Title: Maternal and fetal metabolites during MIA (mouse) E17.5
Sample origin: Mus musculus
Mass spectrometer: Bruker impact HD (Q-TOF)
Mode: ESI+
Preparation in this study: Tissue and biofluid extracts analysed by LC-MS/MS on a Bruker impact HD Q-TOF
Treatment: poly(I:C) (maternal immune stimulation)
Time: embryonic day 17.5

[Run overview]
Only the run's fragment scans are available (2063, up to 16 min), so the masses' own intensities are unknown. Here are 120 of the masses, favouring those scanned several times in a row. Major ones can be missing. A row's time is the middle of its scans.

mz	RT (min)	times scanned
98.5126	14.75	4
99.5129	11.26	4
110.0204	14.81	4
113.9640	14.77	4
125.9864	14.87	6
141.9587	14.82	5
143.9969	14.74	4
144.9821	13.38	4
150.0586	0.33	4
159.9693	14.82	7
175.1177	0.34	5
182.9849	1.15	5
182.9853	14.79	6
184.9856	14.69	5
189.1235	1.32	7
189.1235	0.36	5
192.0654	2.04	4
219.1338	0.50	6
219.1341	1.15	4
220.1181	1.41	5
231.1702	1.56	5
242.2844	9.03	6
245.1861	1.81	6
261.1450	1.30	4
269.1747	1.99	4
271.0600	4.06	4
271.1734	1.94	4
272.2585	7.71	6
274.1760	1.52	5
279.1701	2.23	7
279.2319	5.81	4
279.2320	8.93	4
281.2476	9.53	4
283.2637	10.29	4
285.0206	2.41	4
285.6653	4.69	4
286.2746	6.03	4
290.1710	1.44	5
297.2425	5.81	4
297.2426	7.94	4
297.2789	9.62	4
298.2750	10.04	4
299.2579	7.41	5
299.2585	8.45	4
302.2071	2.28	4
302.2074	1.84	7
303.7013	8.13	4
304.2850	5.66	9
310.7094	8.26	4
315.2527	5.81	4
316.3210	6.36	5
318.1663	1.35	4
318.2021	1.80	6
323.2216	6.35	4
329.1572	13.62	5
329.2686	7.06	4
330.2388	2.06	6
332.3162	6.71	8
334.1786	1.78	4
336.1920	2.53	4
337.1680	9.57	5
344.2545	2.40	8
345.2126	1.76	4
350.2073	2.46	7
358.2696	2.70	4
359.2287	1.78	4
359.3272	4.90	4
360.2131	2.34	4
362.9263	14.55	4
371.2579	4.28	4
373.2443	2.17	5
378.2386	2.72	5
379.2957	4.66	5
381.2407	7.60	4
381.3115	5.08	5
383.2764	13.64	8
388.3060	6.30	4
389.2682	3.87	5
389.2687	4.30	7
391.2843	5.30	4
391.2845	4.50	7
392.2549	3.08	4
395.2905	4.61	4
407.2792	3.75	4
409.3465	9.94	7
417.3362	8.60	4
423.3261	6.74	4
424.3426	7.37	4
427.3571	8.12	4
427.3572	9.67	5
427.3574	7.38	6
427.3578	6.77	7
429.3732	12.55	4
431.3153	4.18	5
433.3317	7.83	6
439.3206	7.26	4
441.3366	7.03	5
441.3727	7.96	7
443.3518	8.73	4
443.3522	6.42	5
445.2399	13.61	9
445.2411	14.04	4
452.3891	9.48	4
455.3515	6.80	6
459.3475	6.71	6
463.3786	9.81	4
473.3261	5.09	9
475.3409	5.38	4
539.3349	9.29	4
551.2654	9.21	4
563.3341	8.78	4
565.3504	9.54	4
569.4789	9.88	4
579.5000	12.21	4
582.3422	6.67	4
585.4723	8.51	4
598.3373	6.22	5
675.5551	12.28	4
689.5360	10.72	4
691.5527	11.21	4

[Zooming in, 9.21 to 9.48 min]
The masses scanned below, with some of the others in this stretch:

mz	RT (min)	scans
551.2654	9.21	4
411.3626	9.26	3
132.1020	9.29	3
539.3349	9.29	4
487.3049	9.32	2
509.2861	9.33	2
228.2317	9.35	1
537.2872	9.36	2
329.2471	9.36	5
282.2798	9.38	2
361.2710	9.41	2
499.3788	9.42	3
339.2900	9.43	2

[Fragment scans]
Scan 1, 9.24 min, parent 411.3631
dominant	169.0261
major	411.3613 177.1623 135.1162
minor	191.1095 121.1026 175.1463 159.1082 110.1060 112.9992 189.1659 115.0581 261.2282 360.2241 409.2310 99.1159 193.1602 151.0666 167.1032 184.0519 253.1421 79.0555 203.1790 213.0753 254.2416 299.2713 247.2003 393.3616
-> The ion is C29H47O+. A better scan would help confirm this. Some main peaks are unassigned, so the spectrum may be mixed.

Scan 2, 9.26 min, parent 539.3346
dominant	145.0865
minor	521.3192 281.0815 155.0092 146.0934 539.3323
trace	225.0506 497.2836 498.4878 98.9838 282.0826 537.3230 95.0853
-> Ion formula probably C26H52O9P+.
Peak formulas, by exact mass:
145.0865 = C7H13O3+
155.0092 = C3H8O5P+
225.0506 = C7H14O6P+
497.2836 = C23H46O9P+ (loss of C3H6)
539.3323 = C26H52O9P+ precursor

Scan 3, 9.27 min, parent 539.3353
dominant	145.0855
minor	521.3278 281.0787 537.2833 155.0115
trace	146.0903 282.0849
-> Ion formula probably C26H52O9P+.
Peak formulas, by exact mass:
145.0855 = C7H13O3+
155.0115 = C3H8O5P+
521.3278 = C26H50O8P+ (loss of H2O)

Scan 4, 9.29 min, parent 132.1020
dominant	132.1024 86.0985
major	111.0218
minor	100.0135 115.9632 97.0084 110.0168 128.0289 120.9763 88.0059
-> Ion formula probably C6H14NO2+. A better scan would help confirm this.

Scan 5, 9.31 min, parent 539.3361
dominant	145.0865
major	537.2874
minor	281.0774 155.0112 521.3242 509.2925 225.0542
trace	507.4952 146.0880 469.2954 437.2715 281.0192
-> Ion formula probably C26H52O9P+.
Peak formulas, by exact mass:
145.0865 = C7H13O3+
155.0112 = C3H8O5P+
281.0774 = C10H18O7P+
521.3242 = C26H50O8P+ (loss of H2O)

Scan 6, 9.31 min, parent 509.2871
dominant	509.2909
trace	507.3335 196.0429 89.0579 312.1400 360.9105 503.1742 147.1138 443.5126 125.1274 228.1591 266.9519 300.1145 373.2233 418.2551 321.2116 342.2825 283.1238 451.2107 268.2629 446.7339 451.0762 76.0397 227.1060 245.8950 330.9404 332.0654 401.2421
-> Ion formula probably C29H42NaO6+. Another ion of the same compound would help confirm this.

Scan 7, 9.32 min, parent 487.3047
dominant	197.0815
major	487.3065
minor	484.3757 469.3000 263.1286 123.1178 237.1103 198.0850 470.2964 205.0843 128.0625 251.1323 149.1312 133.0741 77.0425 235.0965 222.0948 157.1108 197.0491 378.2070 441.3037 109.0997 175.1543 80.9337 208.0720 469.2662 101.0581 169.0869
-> The ion is C29H43O6+. Confidence 0.93.
Chance of each structure for C29H42O6 [M+H]+:
Kendomycin, CC1=CC(C)CCC2OC(C3=C(O)C(=O)C(C)=C4OC(O)(C=C43)C(C)CC(C)C1)C(C)C(O)C2C, p=0.14
none of these, p=0.86
Peak formulas, by exact mass:
123.1178 = C9H15+
169.0869 = C9H13O3+
197.0815 = C10H13O4+
235.0965 = C13H15O4+
263.1286 = C15H19O4+
441.3037 = C28H41O4+ (loss of CH2O2)
487.3065 = C29H43O6+ precursor

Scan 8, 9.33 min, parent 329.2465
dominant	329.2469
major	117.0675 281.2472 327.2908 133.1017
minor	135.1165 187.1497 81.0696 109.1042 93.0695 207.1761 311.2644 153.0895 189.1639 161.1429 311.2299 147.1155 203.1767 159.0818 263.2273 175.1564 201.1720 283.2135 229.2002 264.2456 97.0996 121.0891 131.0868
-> Ion formula probably C22H33O2+. A better scan would help confirm this.

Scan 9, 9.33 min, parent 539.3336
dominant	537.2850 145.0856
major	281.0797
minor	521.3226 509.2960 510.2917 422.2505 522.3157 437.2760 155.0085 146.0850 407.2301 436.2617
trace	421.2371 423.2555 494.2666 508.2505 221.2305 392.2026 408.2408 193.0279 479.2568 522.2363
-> The ion is C26H52O9P+. Confidence 0.90. Likely class: Glycerophospholipids. A better scan would help confirm this.
Peak formulas, by exact mass:
145.0856 = C7H13O3+
421.2371 = C20H38O7P+
521.3226 = C26H50O8P+ (loss of H2O)

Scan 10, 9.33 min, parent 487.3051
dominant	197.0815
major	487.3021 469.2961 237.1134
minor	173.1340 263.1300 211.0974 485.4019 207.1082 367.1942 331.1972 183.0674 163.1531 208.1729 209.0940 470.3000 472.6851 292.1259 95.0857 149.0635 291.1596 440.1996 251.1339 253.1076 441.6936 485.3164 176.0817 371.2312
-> Ion formula probably C29H43O6+. Confidence 0.84.
Chance of each structure for C29H42O6 [M+H]+:
Kendomycin, CC1=CC(C)CCC2OC(C3=C(O)C(=O)C(C)=C4OC(O)(C=C43)C(C)CC(C)C1)C(C)C(O)C2C, p=0.21
none of these, p=0.79
Peak formulas, by exact mass:
95.0857 = C7H11+
173.1340 = C13H17+
197.0815 = C10H13O4+
211.0974 = C11H15O4+
237.1134 = C13H17O4+
253.1076 = C13H17O5+
263.1300 = C15H19O4+
291.1596 = C17H23O4+
469.2961 = C29H41O5+ (loss of H2O)
487.3021 = C29H43O6+ precursor

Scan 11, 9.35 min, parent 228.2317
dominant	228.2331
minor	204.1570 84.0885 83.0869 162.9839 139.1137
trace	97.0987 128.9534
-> Ion formula probably C14H30NO+.

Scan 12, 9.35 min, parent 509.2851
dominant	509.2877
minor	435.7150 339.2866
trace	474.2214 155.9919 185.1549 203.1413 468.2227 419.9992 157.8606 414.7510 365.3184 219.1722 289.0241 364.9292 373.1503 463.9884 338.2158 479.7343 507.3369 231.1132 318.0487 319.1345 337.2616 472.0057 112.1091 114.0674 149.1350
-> Ion formula probably C29H42NaO6+. Another ion of the same compound would help confirm this.

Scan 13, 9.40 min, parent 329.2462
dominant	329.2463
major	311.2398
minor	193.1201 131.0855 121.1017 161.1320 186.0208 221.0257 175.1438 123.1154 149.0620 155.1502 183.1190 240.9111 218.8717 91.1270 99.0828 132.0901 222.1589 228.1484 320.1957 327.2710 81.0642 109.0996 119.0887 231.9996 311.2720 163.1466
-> Ion formula probably C22H33O2+.

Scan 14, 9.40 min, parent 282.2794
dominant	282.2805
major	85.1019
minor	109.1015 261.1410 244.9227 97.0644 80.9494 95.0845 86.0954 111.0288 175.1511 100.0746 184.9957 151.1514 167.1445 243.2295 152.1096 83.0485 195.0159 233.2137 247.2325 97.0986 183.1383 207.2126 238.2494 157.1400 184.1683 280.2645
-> Ion C18H36NO+, likely [M+H]+ of C18H35NO; structure open.

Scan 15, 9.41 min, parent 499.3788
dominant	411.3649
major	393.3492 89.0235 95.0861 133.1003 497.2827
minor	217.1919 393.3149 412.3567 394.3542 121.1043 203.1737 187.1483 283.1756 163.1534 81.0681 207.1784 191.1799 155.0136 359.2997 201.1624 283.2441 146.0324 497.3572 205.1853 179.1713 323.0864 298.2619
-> Ion formula probably C32H51O4+. Confidence 0.86.
Peak formulas, by exact mass:
89.0235 = C3H5O3+
95.0861 = C7H11+
133.1003 = C10H13+
187.1483 = C14H19+
191.1799 = C14H23+
201.1624 = C15H21+
283.2441 = C21H31+
393.3149 = C28H41O+
393.3492 = C29H45+
411.3649 = C29H47O+ (loss of C3H4O3)

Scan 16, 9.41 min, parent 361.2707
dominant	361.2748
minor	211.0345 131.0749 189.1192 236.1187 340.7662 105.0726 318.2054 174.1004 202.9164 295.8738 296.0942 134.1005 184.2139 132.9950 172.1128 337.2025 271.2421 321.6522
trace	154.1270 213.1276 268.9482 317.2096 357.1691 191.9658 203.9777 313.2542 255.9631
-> Ion formula probably C21H38NaO3+. Another ion of the same compound would help confirm this.

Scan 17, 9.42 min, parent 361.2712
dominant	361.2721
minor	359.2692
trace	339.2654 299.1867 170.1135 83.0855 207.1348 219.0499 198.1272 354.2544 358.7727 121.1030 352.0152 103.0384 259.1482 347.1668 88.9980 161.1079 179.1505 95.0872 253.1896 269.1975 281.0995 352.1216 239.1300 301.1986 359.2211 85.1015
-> Ion formula probably C21H38NaO3+. Another ion of the same compound would help confirm this.

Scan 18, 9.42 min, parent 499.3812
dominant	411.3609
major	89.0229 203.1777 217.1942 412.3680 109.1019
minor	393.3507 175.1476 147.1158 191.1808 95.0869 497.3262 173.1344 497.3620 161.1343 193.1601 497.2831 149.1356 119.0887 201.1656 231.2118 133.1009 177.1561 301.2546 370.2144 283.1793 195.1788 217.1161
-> Ion formula probably C32H51O4+. Confidence 0.87.
Peak formulas, by exact mass:
89.0229 = C3H5O3+
95.0869 = C7H11+
109.1019 = C8H13+
133.1009 = C10H13+
147.1158 = C11H15+
175.1476 = C13H19+
191.1808 = C14H23+
193.1601 = C13H21O+
201.1656 = C15H21+
217.1942 = C16H25+
231.2118 = C17H27+
301.2546 = C21H33O+
393.3507 = C29H45+
411.3609 = C29H47O+ (loss of C3H4O3)

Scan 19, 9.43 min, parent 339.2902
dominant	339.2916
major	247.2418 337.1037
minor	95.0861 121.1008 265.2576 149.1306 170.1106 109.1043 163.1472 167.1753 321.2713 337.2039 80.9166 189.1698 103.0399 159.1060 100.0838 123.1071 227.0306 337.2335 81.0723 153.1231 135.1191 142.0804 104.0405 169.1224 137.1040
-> Ion formula probably C21H39O3+.

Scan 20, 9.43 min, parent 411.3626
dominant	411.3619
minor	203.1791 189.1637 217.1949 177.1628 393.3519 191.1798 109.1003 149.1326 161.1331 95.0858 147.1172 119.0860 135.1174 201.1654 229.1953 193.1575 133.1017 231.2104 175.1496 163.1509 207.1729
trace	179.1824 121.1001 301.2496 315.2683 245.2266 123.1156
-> The ion is C29H47O+. Confidence 1.00. Likely class: Prenol lipids.
Peak formulas, by exact mass:
95.0858 = C7H11+
109.1003 = C8H13+
119.0860 = C9H11+
121.1001 = C9H13+
123.1156 = C9H15+
133.1017 = C10H13+
135.1174 = C10H15+
147.1172 = C11H15+
149.1326 = C11H17+
161.1331 = C12H17+
175.1496 = C13H19+
177.1628 = C13H21+
189.1637 = C14H21+
191.1798 = C14H23+
193.1575 = C13H21O+
201.1654 = C15H21+
203.1791 = C15H23+
207.1729 = C14H23O+
217.1949 = C16H25+
229.1953 = C17H25+
231.2104 = C17H27+
245.2266 = C18H29+
315.2683 = C22H35O+ (loss of C7H12)
393.3519 = C29H45+ (loss of H2O)
411.3619 = C29H47O+ precursor

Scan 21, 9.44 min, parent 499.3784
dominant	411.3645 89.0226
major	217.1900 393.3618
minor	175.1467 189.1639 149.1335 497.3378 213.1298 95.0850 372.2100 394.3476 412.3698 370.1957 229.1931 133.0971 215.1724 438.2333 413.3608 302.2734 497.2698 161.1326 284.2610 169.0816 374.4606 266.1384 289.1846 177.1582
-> Ion formula probably C32H51O4+.

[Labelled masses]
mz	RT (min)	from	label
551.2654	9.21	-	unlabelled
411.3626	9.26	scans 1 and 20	probably C29H47O+ (the spectrum may be mixed)
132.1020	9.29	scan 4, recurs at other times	tentatively C6H14NO2+ (perhaps background, or a peak's tail)
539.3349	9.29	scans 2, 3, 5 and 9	tentatively C26H52O9P+
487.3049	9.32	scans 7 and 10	C29H43O6+
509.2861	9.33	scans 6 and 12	tentatively C29H42NaO6+
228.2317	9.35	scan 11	tentatively C14H30NO+
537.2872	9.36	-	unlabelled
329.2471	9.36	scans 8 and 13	tentatively C22H33O2+
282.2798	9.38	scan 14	probably C18H35NO [M+H]+
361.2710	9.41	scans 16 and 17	tentatively C21H38NaO3+
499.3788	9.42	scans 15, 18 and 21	tentatively C32H51O4+
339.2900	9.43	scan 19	tentatively C21H39O3+